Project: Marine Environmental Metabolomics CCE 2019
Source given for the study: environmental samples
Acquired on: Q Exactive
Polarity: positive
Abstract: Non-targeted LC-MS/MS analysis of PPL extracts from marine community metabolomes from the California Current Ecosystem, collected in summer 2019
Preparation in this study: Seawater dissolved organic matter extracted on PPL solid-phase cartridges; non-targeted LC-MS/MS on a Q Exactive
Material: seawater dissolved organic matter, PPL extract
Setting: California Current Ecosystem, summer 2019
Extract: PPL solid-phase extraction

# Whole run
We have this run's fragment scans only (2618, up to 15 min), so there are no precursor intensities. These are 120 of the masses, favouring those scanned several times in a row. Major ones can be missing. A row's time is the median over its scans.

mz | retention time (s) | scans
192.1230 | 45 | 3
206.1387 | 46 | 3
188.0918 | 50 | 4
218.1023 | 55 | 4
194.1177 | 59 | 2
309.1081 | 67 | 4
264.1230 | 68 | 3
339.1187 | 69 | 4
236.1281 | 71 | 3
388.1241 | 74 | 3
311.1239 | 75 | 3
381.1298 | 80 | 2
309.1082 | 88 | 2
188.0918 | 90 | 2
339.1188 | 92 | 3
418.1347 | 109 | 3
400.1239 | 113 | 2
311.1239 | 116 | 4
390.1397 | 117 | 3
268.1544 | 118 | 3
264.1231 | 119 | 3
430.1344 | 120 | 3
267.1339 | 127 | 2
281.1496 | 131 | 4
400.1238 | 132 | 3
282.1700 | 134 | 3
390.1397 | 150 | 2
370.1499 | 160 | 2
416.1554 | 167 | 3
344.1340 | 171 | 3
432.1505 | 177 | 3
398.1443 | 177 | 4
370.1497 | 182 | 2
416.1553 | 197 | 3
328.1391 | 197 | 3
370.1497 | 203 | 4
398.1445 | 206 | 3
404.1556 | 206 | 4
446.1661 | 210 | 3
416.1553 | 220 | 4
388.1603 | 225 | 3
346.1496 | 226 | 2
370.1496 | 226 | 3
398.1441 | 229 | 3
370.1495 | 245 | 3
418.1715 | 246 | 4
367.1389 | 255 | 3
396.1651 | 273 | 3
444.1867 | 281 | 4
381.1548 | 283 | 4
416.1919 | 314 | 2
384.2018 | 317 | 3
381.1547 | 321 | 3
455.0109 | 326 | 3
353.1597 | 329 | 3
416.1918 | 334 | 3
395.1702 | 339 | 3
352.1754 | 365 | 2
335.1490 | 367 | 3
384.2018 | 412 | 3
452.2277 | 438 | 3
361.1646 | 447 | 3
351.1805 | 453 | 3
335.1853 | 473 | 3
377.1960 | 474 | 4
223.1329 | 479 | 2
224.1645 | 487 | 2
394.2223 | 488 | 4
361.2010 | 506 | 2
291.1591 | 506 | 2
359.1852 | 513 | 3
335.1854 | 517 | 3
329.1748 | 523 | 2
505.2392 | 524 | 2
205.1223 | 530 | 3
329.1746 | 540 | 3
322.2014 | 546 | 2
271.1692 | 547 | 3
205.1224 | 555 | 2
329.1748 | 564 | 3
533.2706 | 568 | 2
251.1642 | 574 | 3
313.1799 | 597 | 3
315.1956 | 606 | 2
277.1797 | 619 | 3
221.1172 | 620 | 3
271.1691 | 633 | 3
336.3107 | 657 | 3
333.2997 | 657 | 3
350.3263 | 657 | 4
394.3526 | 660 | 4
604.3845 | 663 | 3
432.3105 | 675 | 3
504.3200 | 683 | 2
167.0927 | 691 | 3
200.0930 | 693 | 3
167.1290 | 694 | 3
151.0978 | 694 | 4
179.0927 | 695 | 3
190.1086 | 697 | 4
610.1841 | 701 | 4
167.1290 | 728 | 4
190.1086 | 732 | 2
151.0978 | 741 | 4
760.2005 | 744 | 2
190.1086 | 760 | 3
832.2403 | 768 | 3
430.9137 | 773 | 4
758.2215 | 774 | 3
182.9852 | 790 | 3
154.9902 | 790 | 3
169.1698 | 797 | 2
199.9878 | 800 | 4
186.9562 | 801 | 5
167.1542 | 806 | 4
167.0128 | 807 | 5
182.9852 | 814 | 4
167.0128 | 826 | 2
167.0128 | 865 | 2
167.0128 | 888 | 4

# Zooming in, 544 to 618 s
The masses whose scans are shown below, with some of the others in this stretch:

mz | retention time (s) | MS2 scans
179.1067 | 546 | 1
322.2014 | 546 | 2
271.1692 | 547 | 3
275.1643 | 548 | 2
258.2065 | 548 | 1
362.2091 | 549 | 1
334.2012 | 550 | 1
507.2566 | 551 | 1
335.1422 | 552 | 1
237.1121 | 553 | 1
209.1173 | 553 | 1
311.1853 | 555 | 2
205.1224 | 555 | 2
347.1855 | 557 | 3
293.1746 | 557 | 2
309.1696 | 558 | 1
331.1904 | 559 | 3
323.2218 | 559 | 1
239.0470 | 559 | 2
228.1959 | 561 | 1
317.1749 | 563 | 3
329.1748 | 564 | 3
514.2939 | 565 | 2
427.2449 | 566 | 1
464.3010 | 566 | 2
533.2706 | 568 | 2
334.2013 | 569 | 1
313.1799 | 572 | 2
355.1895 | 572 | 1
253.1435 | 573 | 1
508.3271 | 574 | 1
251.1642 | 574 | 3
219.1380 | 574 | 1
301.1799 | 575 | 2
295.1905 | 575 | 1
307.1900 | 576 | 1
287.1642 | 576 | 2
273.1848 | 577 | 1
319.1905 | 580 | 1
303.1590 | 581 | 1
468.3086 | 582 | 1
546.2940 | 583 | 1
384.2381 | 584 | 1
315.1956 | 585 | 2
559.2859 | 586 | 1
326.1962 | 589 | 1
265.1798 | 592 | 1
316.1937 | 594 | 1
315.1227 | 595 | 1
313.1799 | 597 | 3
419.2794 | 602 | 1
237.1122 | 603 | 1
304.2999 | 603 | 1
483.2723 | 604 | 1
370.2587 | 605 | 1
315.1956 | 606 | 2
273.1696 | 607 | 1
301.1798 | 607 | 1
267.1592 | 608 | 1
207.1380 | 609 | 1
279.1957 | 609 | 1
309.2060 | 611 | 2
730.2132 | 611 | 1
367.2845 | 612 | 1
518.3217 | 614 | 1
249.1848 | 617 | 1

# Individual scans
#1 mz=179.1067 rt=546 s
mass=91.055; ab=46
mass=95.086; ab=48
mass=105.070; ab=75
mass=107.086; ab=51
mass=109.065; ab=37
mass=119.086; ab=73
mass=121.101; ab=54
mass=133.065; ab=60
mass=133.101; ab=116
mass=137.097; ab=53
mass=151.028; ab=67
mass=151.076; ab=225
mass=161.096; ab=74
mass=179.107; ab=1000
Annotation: The ion is C11H15O2+.
Peak assignments:
- m/z 179.107 C11H15O2+ (precursor)
- m/z 161.096 C11H13O+ loss of H2O
- m/z 151.076 C9H11O2+ loss of C2H4
- m/z 137.097 C9H13O+ loss of C2H2O
- m/z 133.065 C9H9O+ loss of C2H6O
- m/z 121.101 C9H13+ loss of C2H2O2
- m/z 119.086 C9H11+ loss of C2H4O2
- m/z 109.065 C7H9O+ loss of C4H6O
- m/z 107.086 C8H11+ loss of C3H4O2
- m/z 105.070 C8H9+ loss of C3H6O2
- m/z 95.086 C7H11+ loss of C4H4O2
- m/z 91.055 C7H7+ loss of C4H8O2

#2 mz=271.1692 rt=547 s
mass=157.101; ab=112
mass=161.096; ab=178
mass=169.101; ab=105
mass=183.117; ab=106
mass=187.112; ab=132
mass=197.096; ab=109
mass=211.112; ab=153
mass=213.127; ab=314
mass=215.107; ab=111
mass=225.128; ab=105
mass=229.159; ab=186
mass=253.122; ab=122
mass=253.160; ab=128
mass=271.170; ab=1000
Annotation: The ion is C18H23O2+.
Peak assignments:
- m/z 271.170 C18H23O2+ (precursor)
- m/z 253.160 C18H21O+ loss of H2O
- m/z 229.159 C16H21O+ loss of C2H2O
- m/z 225.128 C16H17O+ loss of C2H6O
- m/z 215.107 C14H15O2+ loss of C4H8
- m/z 213.127 C15H17O+ loss of C3H6O
- m/z 211.112 C15H15O+ loss of C3H8O
- m/z 197.096 C14H13O+ loss of C4H10O
- m/z 187.112 C13H15O+ loss of C5H8O
- m/z 183.117 C14H15+ loss of C4H8O2
- m/z 169.101 C13H13+
- m/z 161.096 C11H13O+
- m/z 157.101 C12H13+

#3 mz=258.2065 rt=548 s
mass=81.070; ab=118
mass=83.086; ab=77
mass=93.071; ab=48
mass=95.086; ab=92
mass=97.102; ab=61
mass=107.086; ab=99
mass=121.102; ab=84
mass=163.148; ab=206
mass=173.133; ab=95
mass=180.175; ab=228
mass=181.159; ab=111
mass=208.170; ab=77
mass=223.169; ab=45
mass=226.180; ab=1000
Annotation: The ion is C14H28NO3+.
Peak assignments:
- m/z 226.180 C13H24NO2+ loss of CH4O
- m/z 223.169 C14H23O2+ loss of H2O + NH3
- m/z 208.170 C13H22NO+
- m/z 181.159 C12H21O+ loss of C2H7NO2
- m/z 180.175 C12H22N+ loss of C2H6O3
- m/z 173.133 C13H17+
- m/z 163.148 C12H19+
- m/z 121.102 C9H13+
- m/z 107.086 C8H11+
- m/z 97.102 C7H13+
- m/z 95.086 C7H11+
- m/z 93.071 C7H9+
- m/z 83.086 C6H11+
- m/z 81.070 C6H9+

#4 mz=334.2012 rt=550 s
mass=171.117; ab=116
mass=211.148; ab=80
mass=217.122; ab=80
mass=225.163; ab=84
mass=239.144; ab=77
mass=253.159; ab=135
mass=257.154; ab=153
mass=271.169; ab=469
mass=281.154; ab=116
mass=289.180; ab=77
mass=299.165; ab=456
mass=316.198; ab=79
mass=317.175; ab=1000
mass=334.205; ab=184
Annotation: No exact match. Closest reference: Psilostachyin B, C=C1C(=O)OC2C1CCC(C)=C1CCC(=O)OC12C ([M+NH4]+ 280.1543), shifted by +54.0470 (+C4H6). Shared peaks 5, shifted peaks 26. That gives C19H24O4 ([M+NH4]+). The link is tentative.
Peak assignments:
- m/z 334.205 C19H28NO4+ (precursor)
- m/z 317.175 C19H25O4+ loss of NH3
- m/z 299.165 C19H23O3+ loss of H2O + NH3
- m/z 281.154 C19H21O2+ loss of 2 H2O + NH3
- m/z 271.169 C18H23O2+ loss of CH5NO2
- m/z 257.154 C17H21O2+ loss of C2H7NO2
- m/z 253.159 C18H21O+
- m/z 239.144 C17H19O+
- m/z 217.122 C14H17O2+
- m/z 211.148 C16H19+
- m/z 171.117 C13H15+

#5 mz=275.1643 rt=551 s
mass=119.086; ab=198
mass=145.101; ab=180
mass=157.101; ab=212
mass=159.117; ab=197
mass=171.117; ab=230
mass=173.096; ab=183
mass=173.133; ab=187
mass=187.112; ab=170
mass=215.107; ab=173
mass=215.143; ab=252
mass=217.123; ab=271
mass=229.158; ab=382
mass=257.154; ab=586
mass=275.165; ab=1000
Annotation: The ion is C17H23O3+.
Peak assignments:
- m/z 275.165 C17H23O3+ (precursor)
- m/z 257.154 C17H21O2+ loss of H2O
- m/z 217.123 C14H17O2+ loss of C3H6O
- m/z 215.143 C15H19O+ loss of C2H4O2
- m/z 215.107 C14H15O2+ loss of C3H8O
- m/z 187.112 C13H15O+ loss of C4H8O2
- m/z 173.133 C13H17+
- m/z 171.117 C13H15+
- m/z 159.117 C12H15+
- m/z 157.101 C12H13+
- m/z 119.086 C9H11+

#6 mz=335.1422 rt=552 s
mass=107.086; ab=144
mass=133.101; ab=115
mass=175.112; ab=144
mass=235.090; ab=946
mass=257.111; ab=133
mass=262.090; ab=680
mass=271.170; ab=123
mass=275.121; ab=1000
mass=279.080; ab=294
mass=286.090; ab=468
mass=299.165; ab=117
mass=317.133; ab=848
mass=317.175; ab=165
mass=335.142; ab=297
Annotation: Formula only (level 4): C17H22N2O3S, [M+H]+.
Peak assignments:
- m/z 335.142 C17H23N2O3S+ (precursor)
- m/z 317.133 C17H21N2O2S+ loss of H2O
- m/z 286.090 C16H16NO2S+
- m/z 279.080 C13H15N2O3S+ loss of C4H8
- m/z 275.121 C15H19N2OS+ loss of C2H4O2
- m/z 262.090 C14H16NO2S+ loss of C3H7NO
- m/z 257.111 C15H17N2S+ loss of C2H6O3
- m/z 235.090 C12H15N2OS+
- m/z 175.112 C12H15O+
- m/z 107.086 C8H11+

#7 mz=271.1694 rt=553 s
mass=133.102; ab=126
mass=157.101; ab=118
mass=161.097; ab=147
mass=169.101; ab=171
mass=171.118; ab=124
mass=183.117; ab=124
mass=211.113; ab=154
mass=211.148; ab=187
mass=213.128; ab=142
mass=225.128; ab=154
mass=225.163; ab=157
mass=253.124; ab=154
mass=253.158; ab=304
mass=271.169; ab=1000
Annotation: The ion is C18H23O2+.
Peak assignments:
- m/z 271.169 C18H23O2+ (precursor)
- m/z 225.128 C16H17O+ loss of C2H6O
- m/z 213.128 C15H17O+ loss of C3H6O
- m/z 211.148 C16H19+ loss of C2H4O2
- m/z 211.113 C15H15O+ loss of C3H8O
- m/z 183.117 C14H15+ loss of C4H8O2
- m/z 171.118 C13H15+
- m/z 169.101 C13H13+
- m/z 161.097 C11H13O+
- m/z 157.101 C12H13+

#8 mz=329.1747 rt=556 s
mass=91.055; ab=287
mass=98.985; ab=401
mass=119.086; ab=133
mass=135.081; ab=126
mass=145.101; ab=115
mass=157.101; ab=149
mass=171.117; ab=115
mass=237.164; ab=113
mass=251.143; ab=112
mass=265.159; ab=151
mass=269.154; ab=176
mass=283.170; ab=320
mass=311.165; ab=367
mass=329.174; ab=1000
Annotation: The ion is C20H25O4+.
Peak assignments:
- m/z 329.174 C20H25O4+ (precursor)
- m/z 311.165 C20H23O3+ loss of H2O
- m/z 283.170 C19H23O2+ loss of CH2O2
- m/z 269.154 C18H21O2+ loss of C2H4O2
- m/z 265.159 C19H21O+ loss of CH2O2 + H2O
- m/z 237.164 C18H21+ loss of C2H4O4
- m/z 171.117 C13H15+
- m/z 157.101 C12H13+
- m/z 135.081 C9H11O+
- m/z 119.086 C9H11+
- m/z 91.055 C7H7+

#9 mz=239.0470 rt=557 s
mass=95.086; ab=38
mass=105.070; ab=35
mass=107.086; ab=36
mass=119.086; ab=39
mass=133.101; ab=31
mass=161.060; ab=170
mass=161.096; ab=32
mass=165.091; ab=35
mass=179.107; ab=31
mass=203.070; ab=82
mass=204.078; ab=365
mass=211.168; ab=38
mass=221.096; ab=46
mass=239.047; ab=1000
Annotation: Ion formula probably C12H12ClO3+.
Peak assignments:
- m/z 239.047 C12H12ClO3+ (precursor)
- m/z 204.078 C12H12O3+•
- m/z 203.070 C12H11O3+ loss of HCl
- m/z 161.060 C10H9O2+ loss of C2H3ClO
- m/z 119.086 C9H11+
- m/z 107.086 C8H11+
- m/z 105.070 C8H9+

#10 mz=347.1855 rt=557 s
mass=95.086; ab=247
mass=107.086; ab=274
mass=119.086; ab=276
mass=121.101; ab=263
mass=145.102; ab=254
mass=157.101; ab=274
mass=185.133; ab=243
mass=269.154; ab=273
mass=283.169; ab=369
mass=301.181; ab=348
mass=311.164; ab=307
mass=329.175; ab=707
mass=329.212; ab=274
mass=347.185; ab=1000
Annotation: The ion is C20H27O5+.
Peak assignments:
- m/z 347.185 C20H27O5+ (precursor)
- m/z 301.181 C19H25O3+ loss of CH2O2
- m/z 283.169 C19H23O2+ loss of CH2O2 + H2O
- m/z 269.154 C18H21O2+ loss of C2H6O3
- m/z 185.133 C14H17+
- m/z 157.101 C12H13+
- m/z 121.101 C9H13+
- m/z 119.086 C9H11+
- m/z 107.086 C8H11+
- m/z 95.086 C7H11+

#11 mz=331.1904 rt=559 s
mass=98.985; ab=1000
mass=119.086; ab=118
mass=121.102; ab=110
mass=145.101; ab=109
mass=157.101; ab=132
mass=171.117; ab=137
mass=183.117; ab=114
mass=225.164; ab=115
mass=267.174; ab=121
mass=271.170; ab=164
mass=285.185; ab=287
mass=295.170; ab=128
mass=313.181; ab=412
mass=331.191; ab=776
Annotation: The ion is C20H27O4+.
Peak assignments:
- m/z 331.191 C20H27O4+ (precursor)
- m/z 313.181 C20H25O3+ loss of H2O
- m/z 295.170 C20H23O2+ loss of 2 H2O
- m/z 285.185 C19H25O2+ loss of CH2O2
- m/z 271.170 C18H23O2+ loss of C2H4O2
- m/z 225.164 C17H21+
- m/z 183.117 C14H15+
- m/z 171.117 C13H15+
- m/z 157.101 C12H13+
- m/z 121.102 C9H13+
- m/z 119.086 C9H11+

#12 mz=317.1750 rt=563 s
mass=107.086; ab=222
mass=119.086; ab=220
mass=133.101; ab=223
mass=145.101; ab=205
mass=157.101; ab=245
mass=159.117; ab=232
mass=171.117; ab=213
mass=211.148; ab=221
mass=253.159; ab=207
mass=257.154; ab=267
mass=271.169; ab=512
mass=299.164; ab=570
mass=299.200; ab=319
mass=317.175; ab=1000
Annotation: Ion C19H25O4+, likely [M+H]+ of C19H24O4; structure open.
Peak assignments:
- m/z 317.175 C19H25O4+ (precursor)
- m/z 299.164 C19H23O3+ loss of H2O
- m/z 271.169 C18H23O2+ loss of CH2O2
- m/z 257.154 C17H21O2+ loss of C2H4O2
- m/z 253.159 C18H21O+ loss of CH2O2 + H2O
- m/z 211.148 C16H19+
- m/z 171.117 C13H15+
- m/z 159.117 C12H15+
- m/z 157.101 C12H13+
- m/z 119.086 C9H11+
- m/z 107.086 C8H11+

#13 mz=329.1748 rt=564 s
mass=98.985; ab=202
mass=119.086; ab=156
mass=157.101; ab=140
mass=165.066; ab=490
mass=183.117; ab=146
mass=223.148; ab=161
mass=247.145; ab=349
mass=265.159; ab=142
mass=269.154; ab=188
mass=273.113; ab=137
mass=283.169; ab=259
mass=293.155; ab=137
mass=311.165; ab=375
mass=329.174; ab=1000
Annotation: The ion is C20H25O4+.
Peak assignments:
- m/z 329.174 C20H25O4+ (precursor)
- m/z 311.165 C20H23O3+ loss of H2O
- m/z 293.155 C20H21O2+ loss of 2 H2O
- m/z 283.169 C19H23O2+ loss of CH2O2
- m/z 273.113 C16H17O4+ loss of C4H8
- m/z 269.154 C18H21O2+ loss of C2H4O2
- m/z 265.159 C19H21O+ loss of CH2O2 + H2O
- m/z 223.148 C17H19+
- m/z 183.117 C14H15+
- m/z 157.101 C12H13+
- m/z 119.086 C9H11+

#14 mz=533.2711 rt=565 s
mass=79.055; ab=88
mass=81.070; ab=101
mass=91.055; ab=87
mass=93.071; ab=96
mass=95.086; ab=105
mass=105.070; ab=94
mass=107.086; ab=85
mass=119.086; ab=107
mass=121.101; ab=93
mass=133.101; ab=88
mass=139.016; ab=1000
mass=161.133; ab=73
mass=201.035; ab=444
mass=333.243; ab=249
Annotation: Ion formula probably C27H42NaO9+. This spectrum alone may not be enough to confirm it.
Peak assignments:
- m/z 333.243 C21H33O3+
- m/z 161.133 C12H17+
- m/z 121.101 C9H13+
- m/z 119.086 C9H11+
- m/z 107.086 C8H11+
- m/z 105.070 C8H9+
- m/z 95.086 C7H11+
- m/z 93.071 C7H9+
- m/z 91.055 C7H7+
- m/z 81.070 C6H9+
- m/z 79.055 C6H7+

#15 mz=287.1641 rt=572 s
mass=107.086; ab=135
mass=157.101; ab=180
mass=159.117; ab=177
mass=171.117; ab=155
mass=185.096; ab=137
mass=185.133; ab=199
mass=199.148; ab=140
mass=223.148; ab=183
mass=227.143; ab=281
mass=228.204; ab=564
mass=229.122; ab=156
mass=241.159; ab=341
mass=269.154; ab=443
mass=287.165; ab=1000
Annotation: The ion is C18H23O3+.
Peak assignments:
- m/z 287.165 C18H23O3+ (precursor)
- m/z 269.154 C18H21O2+ loss of H2O
- m/z 241.159 C17H21O+ loss of CH2O2
- m/z 227.143 C16H19O+ loss of C2H4O2
- m/z 223.148 C17H19+ loss of CH2O2 + H2O
- m/z 199.148 C15H19+ loss of C3H4O3
- m/z 185.133 C14H17+
- m/z 185.096 C13H13O+
- m/z 171.117 C13H15+
- m/z 159.117 C12H15+
- m/z 157.101 C12H13+
- m/z 107.086 C8H11+

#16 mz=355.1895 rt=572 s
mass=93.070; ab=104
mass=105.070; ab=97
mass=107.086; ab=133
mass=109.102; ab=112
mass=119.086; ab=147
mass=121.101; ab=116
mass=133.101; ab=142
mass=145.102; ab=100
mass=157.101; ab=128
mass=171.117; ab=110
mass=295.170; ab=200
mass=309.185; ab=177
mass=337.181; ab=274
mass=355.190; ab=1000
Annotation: Ion formula probably C22H27O4+.
Peak assignments:
- m/z 355.190 C22H27O4+ (precursor)
- m/z 337.181 C22H25O3+ loss of H2O
- m/z 309.185 C21H25O2+ loss of CH2O2
- m/z 295.170 C20H23O2+ loss of C2H4O2
- m/z 171.117 C13H15+
- m/z 157.101 C12H13+
- m/z 121.101 C9H13+
- m/z 119.086 C9H11+
- m/z 109.102 C8H13+
- m/z 107.086 C8H11+
- m/z 105.070 C8H9+
- m/z 93.070 C7H9+

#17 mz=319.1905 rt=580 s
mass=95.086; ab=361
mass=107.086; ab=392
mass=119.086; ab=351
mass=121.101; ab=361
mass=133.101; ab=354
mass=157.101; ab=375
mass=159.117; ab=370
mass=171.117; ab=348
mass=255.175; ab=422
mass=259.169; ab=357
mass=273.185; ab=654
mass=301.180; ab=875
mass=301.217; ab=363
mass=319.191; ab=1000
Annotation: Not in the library, but it fragments like 3,8,12,16-tetramethyl-7,18-dioxatricyclo[13.3.0.06,8]octadeca-2,11,15-trien-17-one (CC1=CCCC2(C)OC2CCC(C)=CC2OC(=O)C(C)=C2CC1) offset by +1.9793 = +O -CH2. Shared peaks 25, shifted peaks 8. That gives C19H26O4 ([M+H]+). The scaffold is a hypothesis.
Peak assignments:
- m/z 319.191 C19H27O4+ (precursor)
- m/z 301.180 C19H25O3+ loss of H2O
- m/z 273.185 C18H25O2+ loss of CH2O2
- m/z 259.169 C17H23O2+ loss of C2H4O2
- m/z 255.175 C18H23O+ loss of CH2O2 + H2O
- m/z 171.117 C13H15+
- m/z 159.117 C12H15+
- m/z 157.101 C12H13+
- m/z 121.101 C9H13+
- m/z 119.086 C9H11+
- m/z 107.086 C8H11+
- m/z 95.086 C7H11+

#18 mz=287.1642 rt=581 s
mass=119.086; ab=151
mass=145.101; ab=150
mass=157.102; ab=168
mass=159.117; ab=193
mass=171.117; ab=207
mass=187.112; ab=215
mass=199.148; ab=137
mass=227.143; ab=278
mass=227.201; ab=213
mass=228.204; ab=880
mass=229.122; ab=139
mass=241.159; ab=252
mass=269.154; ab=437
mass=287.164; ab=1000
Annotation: The ion is C18H23O3+.
Peak assignments:
- m/z 287.164 C18H23O3+ (precursor)
- m/z 269.154 C18H21O2+ loss of H2O
- m/z 241.159 C17H21O+ loss of CH2O2
- m/z 229.122 C15H17O2+ loss of C3H6O
- m/z 227.143 C16H19O+ loss of C2H4O2
- m/z 199.148 C15H19+ loss of C3H4O3
- m/z 187.112 C13H15O+
- m/z 171.117 C13H15+
- m/z 159.117 C12H15+
- m/z 157.102 C12H13+
- m/z 119.086 C9H11+

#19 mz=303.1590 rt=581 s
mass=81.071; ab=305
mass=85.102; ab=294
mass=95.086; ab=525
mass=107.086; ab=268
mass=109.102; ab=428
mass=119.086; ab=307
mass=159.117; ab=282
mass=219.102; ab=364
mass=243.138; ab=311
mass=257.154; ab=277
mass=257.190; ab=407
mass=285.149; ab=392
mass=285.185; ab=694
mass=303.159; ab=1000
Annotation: The ion is C18H23O4+. A better scan would help confirm this.
Peak assignments:
- m/z 303.159 C18H23O4+ (precursor)
- m/z 285.149 C18H21O3+ loss of H2O
- m/z 257.154 C17H21O2+ loss of CH2O2
- m/z 243.138 C16H19O2+ loss of C2H4O2
- m/z 219.102 C13H15O3+ loss of C5H8O
- m/z 159.117 C12H15+
- m/z 119.086 C9H11+
- m/z 109.102 C8H13+
- m/z 107.086 C8H11+
- m/z 95.086 C7H11+
- m/z 85.102 C6H13+
- m/z 81.071 C6H9+

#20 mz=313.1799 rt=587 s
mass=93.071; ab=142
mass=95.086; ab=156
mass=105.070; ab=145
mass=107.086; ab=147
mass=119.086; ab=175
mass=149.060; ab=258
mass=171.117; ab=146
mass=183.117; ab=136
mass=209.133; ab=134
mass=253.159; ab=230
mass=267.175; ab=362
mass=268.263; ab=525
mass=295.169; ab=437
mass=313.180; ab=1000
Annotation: The ion is C20H25O3+.
Peak assignments:
- m/z 313.180 C20H25O3+ (precursor)
- m/z 295.169 C20H23O2+ loss of H2O
- m/z 267.175 C19H23O+ loss of CH2O2
- m/z 253.159 C18H21O+ loss of C2H4O2
- m/z 209.133 C16H17+
- m/z 183.117 C14H15+
- m/z 171.117 C13H15+
- m/z 149.060 C9H9O2+
- m/z 119.086 C9H11+
- m/z 107.086 C8H11+
- m/z 105.070 C8H9+
- m/z 95.086 C7H11+
- m/z 93.071 C7H9+

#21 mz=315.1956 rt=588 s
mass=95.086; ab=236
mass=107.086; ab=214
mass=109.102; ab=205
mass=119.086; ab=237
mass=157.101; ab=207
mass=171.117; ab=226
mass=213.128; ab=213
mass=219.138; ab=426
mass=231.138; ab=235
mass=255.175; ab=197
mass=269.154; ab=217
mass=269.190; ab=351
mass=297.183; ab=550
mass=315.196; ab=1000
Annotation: The ion is C20H27O3+.
Peak assignments:
- m/z 315.196 C20H27O3+ (precursor)
- m/z 269.190 C19H25O+ loss of CH2O2
- m/z 269.154 C18H21O2+ loss of C2H6O
- m/z 255.175 C18H23O+ loss of C2H4O2
- m/z 231.138 C15H19O2+ loss of C5H8O
- m/z 219.138 C14H19O2+ loss of C6H8O
- m/z 213.128 C15H17O+
- m/z 171.117 C13H15+
- m/z 157.101 C12H13+
- m/z 119.086 C9H11+
- m/z 109.102 C8H13+
- m/z 107.086 C8H11+
- m/z 95.086 C7H11+

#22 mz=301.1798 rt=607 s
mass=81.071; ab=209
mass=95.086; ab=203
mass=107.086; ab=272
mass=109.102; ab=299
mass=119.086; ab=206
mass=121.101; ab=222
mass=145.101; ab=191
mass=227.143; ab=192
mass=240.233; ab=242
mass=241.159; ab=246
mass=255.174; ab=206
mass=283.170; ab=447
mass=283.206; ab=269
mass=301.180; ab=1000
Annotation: The ion is C19H25O3+.
Peak assignments:
- m/z 301.180 C19H25O3+ (precursor)
- m/z 283.170 C19H23O2+ loss of H2O
- m/z 255.174 C18H23O+ loss of CH2O2
- m/z 241.159 C17H21O+ loss of C2H4O2
- m/z 227.143 C16H19O+ loss of C3H6O2
- m/z 121.101 C9H13+
- m/z 119.086 C9H11+
- m/z 109.102 C8H13+
- m/z 107.086 C8H11+
- m/z 95.086 C7H11+
- m/z 81.071 C6H9+

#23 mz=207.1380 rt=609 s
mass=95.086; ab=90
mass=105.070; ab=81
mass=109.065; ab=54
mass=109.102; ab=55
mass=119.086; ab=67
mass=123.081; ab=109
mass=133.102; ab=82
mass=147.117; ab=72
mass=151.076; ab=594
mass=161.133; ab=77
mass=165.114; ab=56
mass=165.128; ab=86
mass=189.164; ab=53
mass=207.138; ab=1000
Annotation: The ion is C13H19O2+.
Peak assignments:
- m/z 207.138 C13H19O2+ (precursor)
- m/z 165.128 C11H17O+ loss of C2H2O
- m/z 161.133 C12H17+ loss of CH2O2
- m/z 151.076 C9H11O2+ loss of C4H8
- m/z 147.117 C11H15+ loss of C2H4O2
- m/z 123.081 C8H11O+ loss of C5H8O
- m/z 119.086 C9H11+ loss of C4H8O2
- m/z 109.102 C8H13+ loss of C5H6O2
- m/z 109.065 C7H9O+ loss of C6H10O
- m/z 105.070 C8H9+
- m/z 95.086 C7H11+

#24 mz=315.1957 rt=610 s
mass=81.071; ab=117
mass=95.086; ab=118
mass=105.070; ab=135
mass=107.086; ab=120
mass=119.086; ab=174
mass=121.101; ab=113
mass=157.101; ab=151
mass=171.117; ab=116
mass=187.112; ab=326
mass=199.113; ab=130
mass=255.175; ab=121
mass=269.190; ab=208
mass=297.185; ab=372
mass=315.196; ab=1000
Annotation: The ion is C20H27O3+.
Peak assignments:
- m/z 315.196 C20H27O3+ (precursor)
- m/z 297.185 C20H25O2+ loss of H2O
- m/z 269.190 C19H25O+ loss of CH2O2
- m/z 255.175 C18H23O+ loss of C2H4O2
- m/z 199.113 C14H15O+
- m/z 187.112 C13H15O+
- m/z 171.117 C13H15+
- m/z 157.101 C12H13+
- m/z 121.101 C9H13+
- m/z 119.086 C9H11+
- m/z 107.086 C8H11+
- m/z 105.070 C8H9+
- m/z 95.086 C7H11+
- m/z 81.071 C6H9+

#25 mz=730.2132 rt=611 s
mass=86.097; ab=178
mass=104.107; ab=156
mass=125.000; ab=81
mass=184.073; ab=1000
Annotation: Best formula C28H33F2N7O14 as [M+H]+; not identified further.
Peak assignments:
- m/z 104.107 C5H14NO+
- m/z 86.097 C5H12N+

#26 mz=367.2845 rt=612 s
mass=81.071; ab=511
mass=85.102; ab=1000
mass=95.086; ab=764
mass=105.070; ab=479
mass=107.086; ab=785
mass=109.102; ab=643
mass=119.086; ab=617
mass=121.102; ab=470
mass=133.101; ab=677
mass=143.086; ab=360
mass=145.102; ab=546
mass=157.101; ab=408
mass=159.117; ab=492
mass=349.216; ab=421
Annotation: Ion C22H39O4+, likely [M+H]+ of C22H38O4; structure open.
Peak assignments:
- m/z 159.117 C12H15+
- m/z 157.101 C12H13+
- m/z 143.086 C11H11+
- m/z 121.102 C9H13+
- m/z 119.086 C9H11+
- m/z 109.102 C8H13+
- m/z 107.086 C8H11+
- m/z 105.070 C8H9+
- m/z 95.086 C7H11+
- m/z 85.102 C6H13+
- m/z 81.071 C6H9+

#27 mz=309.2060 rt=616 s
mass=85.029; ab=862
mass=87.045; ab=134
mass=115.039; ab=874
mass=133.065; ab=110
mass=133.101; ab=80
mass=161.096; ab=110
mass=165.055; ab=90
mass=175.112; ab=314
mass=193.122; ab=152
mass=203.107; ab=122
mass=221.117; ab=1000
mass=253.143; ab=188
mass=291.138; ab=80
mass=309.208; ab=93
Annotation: Ion C18H29O4+, likely [M+H]+ of C18H28O4; structure open.
Peak assignments:
- m/z 309.208 C18H29O4+ (precursor)
- m/z 253.143 C14H21O4+ loss of C4H8
- m/z 221.117 C13H17O3+ loss of C5H12O
- m/z 193.122 C12H17O2+
- m/z 175.112 C12H15O+
- m/z 165.055 C9H9O3+
- m/z 161.096 C11H13O+
- m/z 133.065 C9H9O+
- m/z 115.039 C5H7O3+
- m/z 87.045 C4H7O2+
- m/z 85.029 C4H5O2+

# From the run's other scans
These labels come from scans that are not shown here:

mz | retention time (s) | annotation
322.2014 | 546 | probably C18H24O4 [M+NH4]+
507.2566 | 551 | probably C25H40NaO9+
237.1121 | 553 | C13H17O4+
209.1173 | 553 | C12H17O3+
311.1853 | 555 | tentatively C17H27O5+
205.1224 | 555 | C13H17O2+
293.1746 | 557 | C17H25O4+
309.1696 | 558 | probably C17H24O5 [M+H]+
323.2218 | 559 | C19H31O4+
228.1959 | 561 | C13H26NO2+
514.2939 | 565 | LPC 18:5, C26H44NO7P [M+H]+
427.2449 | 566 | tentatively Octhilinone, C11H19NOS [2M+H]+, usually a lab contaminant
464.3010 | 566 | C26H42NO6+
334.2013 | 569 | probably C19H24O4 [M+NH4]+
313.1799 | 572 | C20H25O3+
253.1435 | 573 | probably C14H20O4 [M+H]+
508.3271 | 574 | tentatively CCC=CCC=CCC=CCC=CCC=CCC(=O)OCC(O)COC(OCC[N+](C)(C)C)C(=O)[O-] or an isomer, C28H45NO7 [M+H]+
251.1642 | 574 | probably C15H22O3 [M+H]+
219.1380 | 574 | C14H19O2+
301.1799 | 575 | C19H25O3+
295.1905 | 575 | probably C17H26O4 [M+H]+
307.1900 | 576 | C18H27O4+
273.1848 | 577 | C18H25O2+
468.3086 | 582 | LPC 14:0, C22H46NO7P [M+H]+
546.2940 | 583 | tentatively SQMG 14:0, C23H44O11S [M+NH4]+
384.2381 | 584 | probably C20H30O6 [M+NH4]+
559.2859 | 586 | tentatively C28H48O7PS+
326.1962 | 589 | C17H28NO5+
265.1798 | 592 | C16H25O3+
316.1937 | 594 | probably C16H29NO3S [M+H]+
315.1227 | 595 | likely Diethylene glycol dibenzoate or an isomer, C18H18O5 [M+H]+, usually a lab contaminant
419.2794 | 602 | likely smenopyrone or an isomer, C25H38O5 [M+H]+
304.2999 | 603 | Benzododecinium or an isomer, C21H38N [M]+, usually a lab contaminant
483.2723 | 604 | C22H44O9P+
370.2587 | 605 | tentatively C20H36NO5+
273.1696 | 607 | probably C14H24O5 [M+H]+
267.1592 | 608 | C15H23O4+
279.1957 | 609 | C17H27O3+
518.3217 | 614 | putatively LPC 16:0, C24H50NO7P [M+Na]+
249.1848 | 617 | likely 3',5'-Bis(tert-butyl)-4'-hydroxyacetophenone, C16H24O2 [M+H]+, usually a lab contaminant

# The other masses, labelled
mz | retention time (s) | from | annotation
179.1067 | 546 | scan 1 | C11H15O2+
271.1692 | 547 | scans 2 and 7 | C18H23O2+
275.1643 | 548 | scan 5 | C17H23O3+
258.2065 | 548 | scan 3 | C14H28NO3+
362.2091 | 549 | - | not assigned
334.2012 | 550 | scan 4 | probably C19H24O4 [M+NH4]+
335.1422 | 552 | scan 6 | probably C17H22N2O3S [M+H]+
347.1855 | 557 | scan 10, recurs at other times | C20H27O5+ (perhaps background, or a peak's tail)
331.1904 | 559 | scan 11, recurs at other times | C20H27O4+ (perhaps background, or a peak's tail)
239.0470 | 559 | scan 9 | tentatively C12H12ClO3+
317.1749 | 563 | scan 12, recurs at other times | probably C19H24O4 [M+H]+ (perhaps background, or a peak's tail)
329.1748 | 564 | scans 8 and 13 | C20H25O4+
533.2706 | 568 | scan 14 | tentatively C27H42NaO9+
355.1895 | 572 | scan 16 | tentatively C22H27O4+
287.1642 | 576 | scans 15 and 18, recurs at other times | C18H23O3+ (perhaps background, or a peak's tail)
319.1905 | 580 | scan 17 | probably C19H26O4 [M+H]+
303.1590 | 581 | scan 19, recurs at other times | probably C18H23O4+ (perhaps background, or a peak's tail)
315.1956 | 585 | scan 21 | C20H27O3+
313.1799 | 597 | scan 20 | C20H25O3+
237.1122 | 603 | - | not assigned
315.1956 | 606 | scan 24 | C20H27O3+
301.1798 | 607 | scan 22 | C19H25O3+
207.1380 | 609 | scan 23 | C13H19O2+
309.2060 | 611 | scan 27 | probably C18H28O4 [M+H]+
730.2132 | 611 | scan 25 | probably C28H33F2N7O14 [M+H]+
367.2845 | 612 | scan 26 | probably C22H38O4 [M+H]+